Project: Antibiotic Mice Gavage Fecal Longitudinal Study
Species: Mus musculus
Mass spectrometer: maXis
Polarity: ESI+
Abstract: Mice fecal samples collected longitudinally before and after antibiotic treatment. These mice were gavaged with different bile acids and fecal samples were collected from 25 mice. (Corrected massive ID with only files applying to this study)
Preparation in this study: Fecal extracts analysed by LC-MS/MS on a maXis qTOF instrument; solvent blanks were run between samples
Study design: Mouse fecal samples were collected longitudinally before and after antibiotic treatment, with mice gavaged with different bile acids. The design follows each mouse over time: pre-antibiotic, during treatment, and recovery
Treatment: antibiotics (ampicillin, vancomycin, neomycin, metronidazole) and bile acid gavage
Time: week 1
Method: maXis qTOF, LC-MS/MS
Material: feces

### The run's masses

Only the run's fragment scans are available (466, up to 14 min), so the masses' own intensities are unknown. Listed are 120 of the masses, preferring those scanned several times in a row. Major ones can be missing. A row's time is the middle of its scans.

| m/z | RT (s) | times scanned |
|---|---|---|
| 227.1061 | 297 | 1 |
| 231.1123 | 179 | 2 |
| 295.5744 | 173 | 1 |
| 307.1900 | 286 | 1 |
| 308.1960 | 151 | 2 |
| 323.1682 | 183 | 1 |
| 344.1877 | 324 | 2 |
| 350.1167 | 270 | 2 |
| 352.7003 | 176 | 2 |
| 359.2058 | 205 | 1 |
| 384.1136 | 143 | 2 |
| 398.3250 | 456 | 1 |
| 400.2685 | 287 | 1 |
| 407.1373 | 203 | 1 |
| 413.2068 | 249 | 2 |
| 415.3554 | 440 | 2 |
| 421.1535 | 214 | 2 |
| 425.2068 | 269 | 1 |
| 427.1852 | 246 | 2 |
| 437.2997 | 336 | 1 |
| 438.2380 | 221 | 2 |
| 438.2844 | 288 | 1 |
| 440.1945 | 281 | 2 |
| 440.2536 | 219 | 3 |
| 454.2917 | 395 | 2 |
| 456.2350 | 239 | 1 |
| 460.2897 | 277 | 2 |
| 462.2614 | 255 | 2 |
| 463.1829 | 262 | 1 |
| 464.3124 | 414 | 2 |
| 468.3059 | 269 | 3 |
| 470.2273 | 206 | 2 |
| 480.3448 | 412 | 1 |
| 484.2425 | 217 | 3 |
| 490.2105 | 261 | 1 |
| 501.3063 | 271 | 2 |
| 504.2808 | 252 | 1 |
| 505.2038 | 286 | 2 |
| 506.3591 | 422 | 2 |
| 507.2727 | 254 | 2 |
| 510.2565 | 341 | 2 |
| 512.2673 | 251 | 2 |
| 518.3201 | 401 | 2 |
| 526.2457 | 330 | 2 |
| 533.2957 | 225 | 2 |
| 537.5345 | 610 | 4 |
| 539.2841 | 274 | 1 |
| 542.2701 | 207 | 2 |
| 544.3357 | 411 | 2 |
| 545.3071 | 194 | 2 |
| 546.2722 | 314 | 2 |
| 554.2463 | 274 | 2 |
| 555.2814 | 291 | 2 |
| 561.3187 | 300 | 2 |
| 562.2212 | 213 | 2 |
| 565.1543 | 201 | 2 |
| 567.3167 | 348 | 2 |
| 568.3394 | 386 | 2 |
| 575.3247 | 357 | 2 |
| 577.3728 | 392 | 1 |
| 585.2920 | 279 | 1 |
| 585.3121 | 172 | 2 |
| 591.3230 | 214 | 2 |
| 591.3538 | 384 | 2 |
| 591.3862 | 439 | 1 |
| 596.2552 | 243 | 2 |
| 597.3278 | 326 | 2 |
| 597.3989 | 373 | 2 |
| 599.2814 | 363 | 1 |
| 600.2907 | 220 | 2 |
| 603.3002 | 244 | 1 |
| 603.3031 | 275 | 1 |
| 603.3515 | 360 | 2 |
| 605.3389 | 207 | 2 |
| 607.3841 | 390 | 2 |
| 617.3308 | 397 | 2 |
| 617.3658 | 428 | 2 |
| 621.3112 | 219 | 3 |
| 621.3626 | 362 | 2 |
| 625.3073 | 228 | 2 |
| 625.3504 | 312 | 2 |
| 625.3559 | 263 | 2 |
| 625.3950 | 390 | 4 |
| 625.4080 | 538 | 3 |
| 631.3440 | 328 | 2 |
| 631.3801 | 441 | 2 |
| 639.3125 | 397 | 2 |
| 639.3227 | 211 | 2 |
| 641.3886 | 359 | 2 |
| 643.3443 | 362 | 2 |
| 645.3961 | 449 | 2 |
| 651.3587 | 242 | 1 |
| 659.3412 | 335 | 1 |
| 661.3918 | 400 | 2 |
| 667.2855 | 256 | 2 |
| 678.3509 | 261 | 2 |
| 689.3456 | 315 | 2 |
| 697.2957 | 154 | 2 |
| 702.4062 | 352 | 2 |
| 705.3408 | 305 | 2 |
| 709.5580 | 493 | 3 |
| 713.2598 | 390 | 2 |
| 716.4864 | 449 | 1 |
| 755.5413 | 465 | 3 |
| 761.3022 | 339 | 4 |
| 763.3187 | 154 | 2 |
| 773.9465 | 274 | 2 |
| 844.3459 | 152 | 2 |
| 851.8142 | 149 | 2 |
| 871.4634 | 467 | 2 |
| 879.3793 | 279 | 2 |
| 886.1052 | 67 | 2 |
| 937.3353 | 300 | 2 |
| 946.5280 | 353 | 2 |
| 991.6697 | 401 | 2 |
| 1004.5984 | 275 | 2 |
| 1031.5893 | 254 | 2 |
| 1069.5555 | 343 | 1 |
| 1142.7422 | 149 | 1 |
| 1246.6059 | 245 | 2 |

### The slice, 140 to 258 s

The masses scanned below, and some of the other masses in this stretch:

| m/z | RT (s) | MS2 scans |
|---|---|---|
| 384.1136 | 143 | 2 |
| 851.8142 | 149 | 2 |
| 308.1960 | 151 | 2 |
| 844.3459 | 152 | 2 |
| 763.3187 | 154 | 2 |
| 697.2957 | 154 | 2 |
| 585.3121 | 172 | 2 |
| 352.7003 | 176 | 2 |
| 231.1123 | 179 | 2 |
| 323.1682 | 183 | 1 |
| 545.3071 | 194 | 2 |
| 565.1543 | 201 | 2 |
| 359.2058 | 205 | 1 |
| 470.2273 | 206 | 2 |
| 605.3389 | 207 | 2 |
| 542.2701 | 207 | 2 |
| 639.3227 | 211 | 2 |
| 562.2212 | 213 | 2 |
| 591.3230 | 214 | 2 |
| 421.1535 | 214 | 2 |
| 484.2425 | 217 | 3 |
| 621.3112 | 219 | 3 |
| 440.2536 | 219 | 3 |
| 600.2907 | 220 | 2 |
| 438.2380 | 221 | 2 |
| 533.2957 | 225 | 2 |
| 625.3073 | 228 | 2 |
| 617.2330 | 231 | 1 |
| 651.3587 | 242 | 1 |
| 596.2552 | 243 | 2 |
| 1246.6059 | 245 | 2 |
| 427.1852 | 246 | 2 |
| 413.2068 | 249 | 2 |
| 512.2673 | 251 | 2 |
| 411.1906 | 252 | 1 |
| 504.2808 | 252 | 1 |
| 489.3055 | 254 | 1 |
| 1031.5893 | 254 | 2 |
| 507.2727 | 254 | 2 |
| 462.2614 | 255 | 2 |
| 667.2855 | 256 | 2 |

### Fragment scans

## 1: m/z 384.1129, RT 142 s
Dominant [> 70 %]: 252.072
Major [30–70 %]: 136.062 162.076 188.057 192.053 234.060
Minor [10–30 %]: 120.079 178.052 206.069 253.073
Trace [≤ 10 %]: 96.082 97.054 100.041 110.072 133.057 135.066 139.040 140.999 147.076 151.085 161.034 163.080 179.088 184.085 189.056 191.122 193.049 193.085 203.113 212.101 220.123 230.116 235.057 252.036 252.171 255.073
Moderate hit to S-N6-succinyladenosine, O=C(O)CC(Nc1ncnc2c1ncn2C1OC(CO)C(O)C1O)C(=O)O; C14H17N5O8 as [M+H]+. The formula is firmer than the structure. (Purine nucleosides).
Peak formulas, by exact mass: m/z 252.072 C9H10N5O4+ loss of C5H8O4; m/z 234.060 C8H12NO7+ loss of C6H6N4O; m/z 206.069 C10H10N2O3+•; m/z 192.053 C9H8N2O3+•; m/z 188.057 C8H6N5O+ loss of C6H12O7; m/z 136.062 C5H6N5+

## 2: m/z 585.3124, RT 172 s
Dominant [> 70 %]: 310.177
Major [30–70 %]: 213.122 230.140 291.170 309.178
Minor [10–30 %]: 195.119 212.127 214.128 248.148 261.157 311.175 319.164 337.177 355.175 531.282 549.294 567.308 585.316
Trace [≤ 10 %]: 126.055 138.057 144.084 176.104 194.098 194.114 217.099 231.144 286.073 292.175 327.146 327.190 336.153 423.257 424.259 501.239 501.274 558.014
Ion C27H45N4O10+, likely [M+H]+ of C27H44N4O10; structure open. Confidence 0.92. Likely class: Carboxylic acids and derivatives.
Ranked candidates for C27H44N4O10 [M+H]+: CC(C)CC(NCC(=O)C(O)C(O)C(O)CO)C(=O)N1CCCC1C(=O)N1CCCC1C(=O)N1CCCC1C(=O)O (in silico), p=0.15; CCC(C)C(NCC(=O)C(O)C(O)C(O)CO)C(=O)N1CCCC1C(=O)N1CCCC1C(=O)N1CCCC1C(=O)O (in silico), p=0.05; other, p=0.80
Peak formulas, by exact mass: m/z 585.316 precursor; m/z 549.294 C27H41N4O8+ loss of 2 H2O; m/z 531.282 C27H39N4O7+ loss of 3 H2O; m/z 424.259 C25H34N3O3+; m/z 355.175 C18H27O7+; m/z 337.177 C17H25N2O5+; m/z 336.153 C16H22N3O5+; m/z 327.190 C16H27N2O5+; m/z 319.164 C17H23N2O4+; m/z 311.175 C19H23N2O2+; m/z 291.170 C16H23N2O3+; m/z 248.148 C11H22NO5+; m/z 230.140 C14H18N2O+•; m/z 213.122 C10H17N2O3+; m/z 212.127 C11H18NO3+; m/z 126.055 C6H8NO2+

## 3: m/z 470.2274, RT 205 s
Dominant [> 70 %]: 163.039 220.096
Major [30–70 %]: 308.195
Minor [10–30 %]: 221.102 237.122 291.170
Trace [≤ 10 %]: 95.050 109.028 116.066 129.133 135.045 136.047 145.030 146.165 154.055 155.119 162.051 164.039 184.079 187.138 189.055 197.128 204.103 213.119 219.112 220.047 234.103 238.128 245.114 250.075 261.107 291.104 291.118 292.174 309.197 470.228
Tentative: Di-caffeoyl-spermidine (C25H31N3O6, [M+H]+), O=C(C=Cc1ccc(O)c(O)c1)NCCCCNCCCNC(=O)C=Cc1ccc(O)c(O)c1, or a close isomer.
Peak formulas, by exact mass: m/z 470.228 precursor; m/z 308.195 C16H26N3O3+ loss of C9H6O3; m/z 291.170 C16H23N2O3+ loss of C9H9NO3; m/z 220.096 C12H14NO3+; m/z 163.039 C9H7O3+; m/z 146.165 C7H20N3+

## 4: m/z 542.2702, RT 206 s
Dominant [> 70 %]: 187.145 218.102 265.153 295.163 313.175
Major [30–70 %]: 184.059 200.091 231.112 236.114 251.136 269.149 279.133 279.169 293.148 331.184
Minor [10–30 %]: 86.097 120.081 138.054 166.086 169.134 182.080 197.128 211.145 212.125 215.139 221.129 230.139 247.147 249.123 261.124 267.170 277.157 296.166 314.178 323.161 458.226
Ion C25H40N3O10+, likely [M+H]+ of C25H39N3O10; structure open. Confidence 0.94. Likely class: Carboxylic acids and derivatives.
Ranked candidates for C25H39N3O10 [M+H]+: CC(C)CC(NC(=O)C(NCC(=O)C(O)C(O)C(O)CO)C(C)O)C(=O)NC(Cc1ccccc1)C(=O)O (in silico), p=0.18; CCC(C)C(NC(=O)C(NCC(=O)C(O)C(O)C(O)CO)C(C)O)C(=O)NC(Cc1ccccc1)C(=O)O (in silico), p=0.03; other, p=0.79
Peak formulas, by exact mass: m/z 458.226 C24H32N3O6+; m/z 331.184 C15H27N2O6+; m/z 323.161 C16H23N2O5+; m/z 313.175 C15H25N2O5+; m/z 293.148 C15H21N2O4+; m/z 279.169 C15H23N2O3+; m/z 279.133 C14H19N2O4+; m/z 269.149 C13H21N2O4+; m/z 267.170 C14H23N2O3+; m/z 265.153 C14H21N2O3+; m/z 261.124 C14H17N2O3+; m/z 249.123 C13H17N2O3+; m/z 247.147 C19H19+; m/z 236.114 C9H18NO6+; m/z 231.112 C13H15N2O2+; m/z 230.139 C11H20NO4+; m/z 221.129 C12H17N2O2+; m/z 218.102 C9H16NO5+; m/z 215.139 C10H19N2O3+; m/z 212.125 C6H18N3O5+; m/z 211.145 C11H19N2O2+; m/z 200.091 C9H14NO4+; m/z 197.128 C10H17N2O2+; m/z 187.145 C9H19N2O2+; m/z 182.080 C9H12NO3+; m/z 169.134 C9H17N2O+; m/z 166.086 C9H12NO2+; m/z 138.054 C7H8NO2+; m/z 120.081 C8H10N+; m/z 86.097 C5H12N+

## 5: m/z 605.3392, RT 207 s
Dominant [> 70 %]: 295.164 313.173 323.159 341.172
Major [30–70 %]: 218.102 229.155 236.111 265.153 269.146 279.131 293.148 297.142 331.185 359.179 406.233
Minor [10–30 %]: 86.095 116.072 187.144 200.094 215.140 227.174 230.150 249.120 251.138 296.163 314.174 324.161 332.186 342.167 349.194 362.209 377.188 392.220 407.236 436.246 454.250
Ion C27H49N4O11+, likely [M+H]+ of C27H48N4O11; structure open. Confidence 0.91. Likely class: Carboxylic acids and derivatives.
Peak formulas, by exact mass: m/z 436.246 C24H36O7+•; m/z 406.233 C23H34O6+•; m/z 392.220 C22H32O6+•; m/z 377.188 C11H29N4O10+; m/z 362.209 C21H30O5+•; m/z 359.179 C16H27N2O7+; m/z 341.172 C16H25N2O6+; m/z 331.185 C15H27N2O6+; m/z 323.159 C16H23N2O5+; m/z 297.142 C14H21N2O5+; m/z 296.163 C19H22NO2+; m/z 295.164 C15H23N2O4+; m/z 293.148 C15H21N2O4+; m/z 269.146 C8H21N4O6+; m/z 251.138 C13H19N2O3+; m/z 230.150 C10H20N3O3+; m/z 229.155 C11H21N2O3+; m/z 227.174 C12H23N2O2+; m/z 218.102 C9H16NO5+; m/z 215.140 C10H19N2O3+; m/z 200.094 C12H12N2O+•; m/z 187.144 C9H19N2O2+

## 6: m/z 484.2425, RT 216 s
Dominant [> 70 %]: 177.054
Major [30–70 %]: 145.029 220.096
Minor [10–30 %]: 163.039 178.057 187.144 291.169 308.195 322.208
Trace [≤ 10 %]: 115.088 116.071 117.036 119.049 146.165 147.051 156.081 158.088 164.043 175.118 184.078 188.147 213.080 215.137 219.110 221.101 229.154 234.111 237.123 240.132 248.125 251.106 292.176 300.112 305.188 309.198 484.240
[M+H]+ of C26H33N3O6: Caffeoyl,feruloyl-spermidine, COc1cc(C=CC(=O)NCCCCNCCCNC(=O)C=Cc2ccc(O)c(O)c2)ccc1O, or an isomer much like it. Confidence 0.93.
Ranked candidates for C26H33N3O6 [M+H]+: Caffeoyl,feruloyl-spermidine, COc1cc(C=CC(=O)NCCCCNCCCNC(=O)C=Cc2ccc(O)c(O)c2)ccc1O, p=0.18; COc1cc(C=CC(=O)N(CCCCN)CCCNC(=O)C=Cc2ccc(O)c(O)c2)ccc1O (in silico), p=0.03; other, p=0.79
Peak formulas, by exact mass: m/z 484.240 precursor; m/z 308.195 C16H26N3O3+ loss of C10H8O3; m/z 291.169 C16H23N2O3+ loss of C10H11NO3; m/z 248.125 C9H18N3O5+; m/z 237.123 C12H17N2O3+; m/z 234.111 C13H16NO3+; m/z 220.096 C12H14NO3+; m/z 187.144 C9H19N2O2+; m/z 177.054 C10H9O3+; m/z 163.039 C9H7O3+; m/z 146.165 C7H20N3+; m/z 116.071 C5H10NO2+

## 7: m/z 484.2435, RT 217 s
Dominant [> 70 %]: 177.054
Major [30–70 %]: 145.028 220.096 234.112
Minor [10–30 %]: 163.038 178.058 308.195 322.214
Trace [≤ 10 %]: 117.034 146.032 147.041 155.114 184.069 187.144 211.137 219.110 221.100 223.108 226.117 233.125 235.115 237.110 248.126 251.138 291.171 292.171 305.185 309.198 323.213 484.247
[M+H]+ of C26H33N3O6. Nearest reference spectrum Caffeoyl,feruloyl-spermidine, COc1cc(C=CC(=O)NCCCCNCCCNC(=O)C=Cc2ccc(O)c(O)c2)ccc1O; the fit is partial, so an isomer is as likely. Belongs to Cinnamic acids and derivatives.
Peak formulas, by exact mass: m/z 484.247 precursor; m/z 323.213 C21H27N2O+ loss of C5H7NO5; m/z 308.195 C16H26N3O3+ loss of C10H8O3; m/z 291.171 C16H23N2O3+ loss of C10H11NO3; m/z 248.126 C14H18NO3+; m/z 220.096 C12H14NO3+; m/z 177.054 C10H9O3+; m/z 163.038 C9H7O3+

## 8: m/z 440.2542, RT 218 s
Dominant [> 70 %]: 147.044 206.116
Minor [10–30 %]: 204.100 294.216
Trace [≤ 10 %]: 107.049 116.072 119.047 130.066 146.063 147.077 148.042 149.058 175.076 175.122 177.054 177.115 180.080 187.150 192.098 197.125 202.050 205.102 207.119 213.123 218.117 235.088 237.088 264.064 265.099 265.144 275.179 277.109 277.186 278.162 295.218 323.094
Ion C25H34N3O4+, likely [M+H]+ of C25H33N3O4; structure open. Confidence 0.94.
Ranked candidates for C25H33N3O4 [M+H]+: O=C(C=Cc1ccc(O)cc1)NCCCCNCCCNC(=O)CCc1ccc(O)cc1 (in silico), p=0.19; other, p=0.81
Peak formulas, by exact mass: m/z 294.216 C16H28N3O2+ loss of C9H6O2; m/z 275.179 C21H23+ loss of C4H11N3O4; m/z 265.144 C15H21O4+ loss of C10H13N3; m/z 218.117 C13H16NO2+; m/z 213.123 C10H17N2O3+; m/z 206.116 C12H16NO2+; m/z 177.054 C10H9O3+; m/z 147.044 C9H7O2+; m/z 107.049 C7H7O+

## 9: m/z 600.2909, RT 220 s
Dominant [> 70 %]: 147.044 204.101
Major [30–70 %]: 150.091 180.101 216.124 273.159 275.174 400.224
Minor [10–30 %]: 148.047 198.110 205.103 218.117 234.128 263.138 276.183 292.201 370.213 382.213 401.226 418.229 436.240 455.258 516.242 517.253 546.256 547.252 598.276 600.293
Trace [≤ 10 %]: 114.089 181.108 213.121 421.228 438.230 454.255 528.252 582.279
Ion C31H42N3O9+, likely [M+H]+ of C31H41N3O9; structure open. Confidence 0.92.
Ranked candidates for C31H41N3O9 [M+H]+: O=C(C=Cc1ccc(O)cc1)NCCCN(CCCCNCC(=O)C(O)C(O)C(O)CO)C(=O)C=Cc1ccc(O)cc1 (in silico), p=0.14; other, p=0.86
Peak formulas, by exact mass: m/z 600.293 precursor; m/z 582.279 C31H40N3O8+ loss of H2O; m/z 547.252 C27H37N3O9+•; m/z 517.253 C27H37N2O8+ loss of C4H5NO; m/z 455.258 C29H33N3O2+•; m/z 454.255 C22H36N3O7+ loss of C9H6O2; m/z 421.228 C29H29N2O+; m/z 400.224 C22H30N3O4+; m/z 370.213 C21H28N3O3+; m/z 292.201 C16H26N3O2+; m/z 276.183 C16H24N2O2+•; m/z 275.174 C16H23N2O2+; m/z 273.159 C16H21N2O2+; m/z 263.138 C14H19N2O3+; m/z 234.128 C17H16N+; m/z 218.117 C13H16NO2+; m/z 216.124 C13H16N2O+•; m/z 204.101 C12H14NO2+; m/z 180.101 C10H14NO2+; m/z 150.091 C9H12NO+; m/z 147.044 C9H7O2+

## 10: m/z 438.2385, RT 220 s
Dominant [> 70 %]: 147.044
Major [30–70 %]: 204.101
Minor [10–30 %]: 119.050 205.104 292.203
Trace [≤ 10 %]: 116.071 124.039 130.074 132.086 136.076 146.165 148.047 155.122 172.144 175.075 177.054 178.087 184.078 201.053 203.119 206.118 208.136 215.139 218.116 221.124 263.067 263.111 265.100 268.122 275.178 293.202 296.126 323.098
C25H31N3O4, [M+H]+: Dicoumaroyl Spermidine or an isomer (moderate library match). O=C(C=Cc1ccc(O)cc1)NCCCCNCCCNC(=O)C=Cc1ccc(O)cc1. Compound class: Benzenoids > Benzene and substituted derivatives.
Peak formulas, by exact mass: m/z 293.202 C20H25N2+ loss of C5H7NO4; m/z 275.178 C21H23+ loss of C4H9N3O4; m/z 204.101 C12H14NO2+; m/z 172.144 C8H18N3O+; m/z 147.044 C9H7O2+; m/z 146.165 C7H20N3+; m/z 119.050 C8H7O+

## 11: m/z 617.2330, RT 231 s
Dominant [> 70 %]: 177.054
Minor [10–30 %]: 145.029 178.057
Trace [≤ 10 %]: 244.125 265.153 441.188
Ion C30H37N2O12+, likely [M+H]+ of C30H36N2O12; structure open. Confidence 0.98.
Ranked candidates for C30H36N2O12 [M+H]+: COc1cc(C=CC(=O)NCCCCNC(=O)C=Cc2ccc(OC3OC(C(=O)O)C(O)C(O)C3O)c(OC)c2)ccc1O (in silico), p=0.20; other, p=0.80
Peak formulas, by exact mass: m/z 265.153 C14H21N2O3+; m/z 177.054 C10H9O3+

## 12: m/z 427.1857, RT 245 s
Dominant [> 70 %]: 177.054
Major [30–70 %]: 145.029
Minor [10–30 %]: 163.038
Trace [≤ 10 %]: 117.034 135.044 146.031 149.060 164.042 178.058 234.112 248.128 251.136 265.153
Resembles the [M+H]+ spectrum of Feruloylputrescine (COc1cc(C=CC(=O)NCCCCN)ccc1O, m/z 265.1547); the precursor differs by +C9H6O3. Formula C23H26N2O6, [M+H]+. Suggests a caffeoyl group added. The scaffold is a hypothesis.
Peak formulas, by exact mass: m/z 265.153 C14H21N2O3+ loss of C9H6O3; m/z 248.128 C14H18NO3+ loss of C9H9NO3; m/z 234.112 C13H16NO3+ loss of C10H11NO3; m/z 177.054 C10H9O3+; m/z 149.060 C9H9O2+; m/z 145.029 C9H5O2+; m/z 135.044 C8H7O2+

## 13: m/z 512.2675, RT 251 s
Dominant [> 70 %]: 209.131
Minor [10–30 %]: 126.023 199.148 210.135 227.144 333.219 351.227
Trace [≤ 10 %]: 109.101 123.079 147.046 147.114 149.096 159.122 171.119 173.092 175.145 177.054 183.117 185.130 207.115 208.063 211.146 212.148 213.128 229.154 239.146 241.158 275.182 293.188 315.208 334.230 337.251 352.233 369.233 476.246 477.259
The ion is C26H42NO7S+. Confidence 0.99. Likely class: Steroids and steroid derivatives.
Peak formulas, by exact mass: m/z 476.246 C26H38NO5S+ loss of 2 H2O; m/z 337.251 C24H33O+; m/z 333.219 C24H29O+; m/z 275.182 C18H27S+; m/z 241.158 C17H21O+; m/z 239.146 C14H23OS+; m/z 213.128 C15H17O+; m/z 209.131 C16H17+; m/z 208.063 C7H14NO4S+; m/z 199.148 C15H19+; m/z 183.117 C14H15+; m/z 177.054 C10H9O3+; m/z 171.119 C10H19S+; m/z 149.096 C10H13O+; m/z 147.046 C6H11O2S+; m/z 109.101 C8H13+

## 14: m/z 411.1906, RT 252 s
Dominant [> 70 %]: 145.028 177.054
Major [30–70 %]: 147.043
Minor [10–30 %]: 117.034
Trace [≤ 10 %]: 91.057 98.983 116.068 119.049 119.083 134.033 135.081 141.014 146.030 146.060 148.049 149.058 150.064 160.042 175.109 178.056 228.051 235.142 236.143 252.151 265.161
Ion C23H27N2O5+, likely [M+H]+ of C23H26N2O5; structure open. A better scan would help confirm this. Confidence 0.79.
Ranked candidates for C23H26N2O5 [M+H]+: COc1cc(C=CC(=O)NCCCCNC(=O)C=Cc2ccc(O)cc2)ccc1O, p=0.12; Coumaroyl feruloylputrescine, COc1cc(C=CC(=O)N(CCCCN)C(=O)C=Cc2ccc(O)cc2)ccc1O, p=0.04; other, p=0.84
Peak formulas, by exact mass: m/z 177.054 C10H9O3+; m/z 145.028 C9H5O2+; m/z 119.049 C8H7O+; m/z 117.034 C8H5O+

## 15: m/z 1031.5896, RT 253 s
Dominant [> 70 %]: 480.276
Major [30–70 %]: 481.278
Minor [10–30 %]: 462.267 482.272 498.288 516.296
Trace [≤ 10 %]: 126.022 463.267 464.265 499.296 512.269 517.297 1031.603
The ion is C52H91N2O14S2+. Confidence 1.00. Likely class: Steroids and steroid derivatives.
Peak formulas, by exact mass: m/z 126.022 C2H8NO3S+

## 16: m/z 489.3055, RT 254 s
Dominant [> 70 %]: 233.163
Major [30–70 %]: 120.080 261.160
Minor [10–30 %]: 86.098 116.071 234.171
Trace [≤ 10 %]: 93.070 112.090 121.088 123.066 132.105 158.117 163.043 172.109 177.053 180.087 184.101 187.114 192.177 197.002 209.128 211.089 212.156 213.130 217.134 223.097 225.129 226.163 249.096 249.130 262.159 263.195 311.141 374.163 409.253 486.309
Ion C26H41N4O5+, likely [M+H]+ of C26H40N4O5; structure open. Confidence 0.78. Likely class: Polypeptides.
Peak formulas, by exact mass: m/z 262.159 C19H20N+; m/z 261.160 C15H21N2O2+; m/z 234.171 C11H24NO4+; m/z 217.134 C13H17N2O+; m/z 209.128 C11H17N2O2+; m/z 180.087 C6H14NO5+; m/z 158.117 C8H16NO2+; m/z 123.066 C5H7N4+; m/z 120.080 C8H10N+; m/z 116.071 C5H10NO2+

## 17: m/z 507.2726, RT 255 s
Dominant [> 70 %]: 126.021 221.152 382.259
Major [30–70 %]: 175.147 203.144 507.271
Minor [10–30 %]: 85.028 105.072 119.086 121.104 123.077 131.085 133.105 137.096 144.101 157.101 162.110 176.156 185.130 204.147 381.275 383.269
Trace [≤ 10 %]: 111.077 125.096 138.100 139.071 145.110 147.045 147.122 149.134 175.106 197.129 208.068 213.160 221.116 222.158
Best ion formula, uncertain: C23H43N2O8S+. Confidence 0.54.
Ranked candidates for C23H42N2O8S [M+H]+: C[N+](C)(C)CC(CC(=O)[O-])OC(=O)CCCCCCCC=CCCCC(=O)NCCS(=O)(=O)O (in silico), p=0.19; other, p=0.81
Peak formulas, by exact mass: m/z 507.271 precursor; m/z 382.259 C21H36NO5+ loss of C2H7NO3S; m/z 221.152 C14H21O2+; m/z 221.116 C13H17O3+; m/z 213.160 C11H21N2O2+; m/z 197.129 C10H17N2O2+; m/z 176.156 C13H20+•; m/z 175.147 C13H19+; m/z 175.106 C7H15N2O3+; m/z 157.101 C12H13+; m/z 144.101 C7H14NO2+; m/z 139.071 C3H11N2O4+; m/z 137.096 C9H13O+; m/z 133.105 C7H17S+; m/z 131.085 C10H11+; m/z 126.021 C2H8NO3S+; m/z 125.096 C8H13O+; m/z 123.077 C3H11N2O3+; m/z 119.086 C9H11+; m/z 85.028 C4H5O2+

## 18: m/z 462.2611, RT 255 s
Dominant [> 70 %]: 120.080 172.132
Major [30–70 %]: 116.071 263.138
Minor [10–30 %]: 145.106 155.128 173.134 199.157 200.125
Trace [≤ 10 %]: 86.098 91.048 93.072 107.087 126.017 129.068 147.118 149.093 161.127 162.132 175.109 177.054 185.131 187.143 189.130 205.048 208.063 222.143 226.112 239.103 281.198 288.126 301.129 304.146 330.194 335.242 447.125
Best ion formula, uncertain: C24H36N3O6+. Confidence 0.57.
Peak formulas, by exact mass: m/z 330.194 C22H24N3+; m/z 263.138 C14H19N2O3+ loss of C10H17NO3; m/z 239.103 C11H15N2O4+; m/z 187.143 C9H19N2O2+; m/z 177.054 C10H9O3+; m/z 175.109 C7H15N2O3+; m/z 172.132 C9H18NO2+; m/z 161.127 C7H17N2O2+; m/z 120.080 C8H10N+; m/z 116.071 C5H10NO2+

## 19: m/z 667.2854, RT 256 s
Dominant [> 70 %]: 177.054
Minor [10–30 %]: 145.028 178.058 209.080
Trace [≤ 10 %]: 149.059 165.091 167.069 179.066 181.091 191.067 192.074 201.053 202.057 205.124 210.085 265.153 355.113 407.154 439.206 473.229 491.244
Best ion formula, uncertain: C35H43N2O11+. Confidence 0.75.
Peak formulas, by exact mass: m/z 209.080 C11H13O4+; m/z 201.053 C12H9O3+; m/z 177.054 C10H9O3+; m/z 145.028 C9H5O2+

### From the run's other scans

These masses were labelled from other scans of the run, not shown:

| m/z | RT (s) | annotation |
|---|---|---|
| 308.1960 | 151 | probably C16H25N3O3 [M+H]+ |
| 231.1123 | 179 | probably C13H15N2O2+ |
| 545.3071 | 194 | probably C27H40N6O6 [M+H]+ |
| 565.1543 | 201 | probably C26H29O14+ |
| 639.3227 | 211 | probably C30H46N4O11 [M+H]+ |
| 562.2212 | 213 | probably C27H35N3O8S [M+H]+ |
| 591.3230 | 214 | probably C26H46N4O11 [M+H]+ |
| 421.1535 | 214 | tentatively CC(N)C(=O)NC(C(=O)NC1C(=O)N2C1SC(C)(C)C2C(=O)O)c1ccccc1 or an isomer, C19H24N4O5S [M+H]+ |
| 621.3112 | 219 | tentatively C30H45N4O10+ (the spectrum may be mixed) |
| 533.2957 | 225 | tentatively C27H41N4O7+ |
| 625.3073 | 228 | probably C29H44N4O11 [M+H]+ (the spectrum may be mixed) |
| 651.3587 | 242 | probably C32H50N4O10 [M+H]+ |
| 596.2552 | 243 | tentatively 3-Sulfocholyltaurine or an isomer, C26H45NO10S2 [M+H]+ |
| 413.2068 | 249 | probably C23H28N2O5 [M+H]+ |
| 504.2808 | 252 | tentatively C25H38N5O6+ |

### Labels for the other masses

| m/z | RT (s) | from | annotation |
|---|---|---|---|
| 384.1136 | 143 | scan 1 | tentatively S-N6-succinyladenosine or an isomer, C14H17N5O8 [M+H]+ |
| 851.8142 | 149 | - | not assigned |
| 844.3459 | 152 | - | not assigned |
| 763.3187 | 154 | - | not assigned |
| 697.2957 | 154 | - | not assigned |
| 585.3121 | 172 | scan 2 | probably C27H44N4O10 [M+H]+ |
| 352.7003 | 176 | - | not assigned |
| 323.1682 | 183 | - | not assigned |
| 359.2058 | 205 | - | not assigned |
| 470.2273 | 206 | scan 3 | tentatively Di-caffeoyl-spermidine or an isomer, C25H31N3O6 [M+H]+ |
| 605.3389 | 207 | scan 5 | probably C27H48N4O11 [M+H]+ |
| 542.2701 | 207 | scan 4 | probably C25H39N3O10 [M+H]+ |
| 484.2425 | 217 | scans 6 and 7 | Caffeoyl,feruloyl-spermidine or an isomer, C26H33N3O6 [M+H]+ |
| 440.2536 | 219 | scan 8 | probably C25H33N3O4 [M+H]+ |
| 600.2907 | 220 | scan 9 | probably C31H41N3O9 [M+H]+ |
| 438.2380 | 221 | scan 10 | tentatively Dicoumaroyl Spermidine or an isomer, C25H31N3O4 [M+H]+ |
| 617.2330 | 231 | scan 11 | probably C30H36N2O12 [M+H]+ |
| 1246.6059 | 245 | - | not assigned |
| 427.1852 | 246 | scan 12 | probably C23H26N2O6 [M+H]+ |
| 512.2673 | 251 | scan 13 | C26H42NO7S+ |
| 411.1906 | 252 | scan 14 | probably C23H26N2O5 [M+H]+ |
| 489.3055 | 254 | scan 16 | probably C26H40N4O5 [M+H]+ |
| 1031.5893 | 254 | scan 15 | C52H91N2O14S2+ |
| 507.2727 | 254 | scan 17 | tentatively C23H43N2O8S+ |
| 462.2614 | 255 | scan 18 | tentatively C24H36N3O6+ |
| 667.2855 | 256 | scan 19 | tentatively C35H43N2O11+ |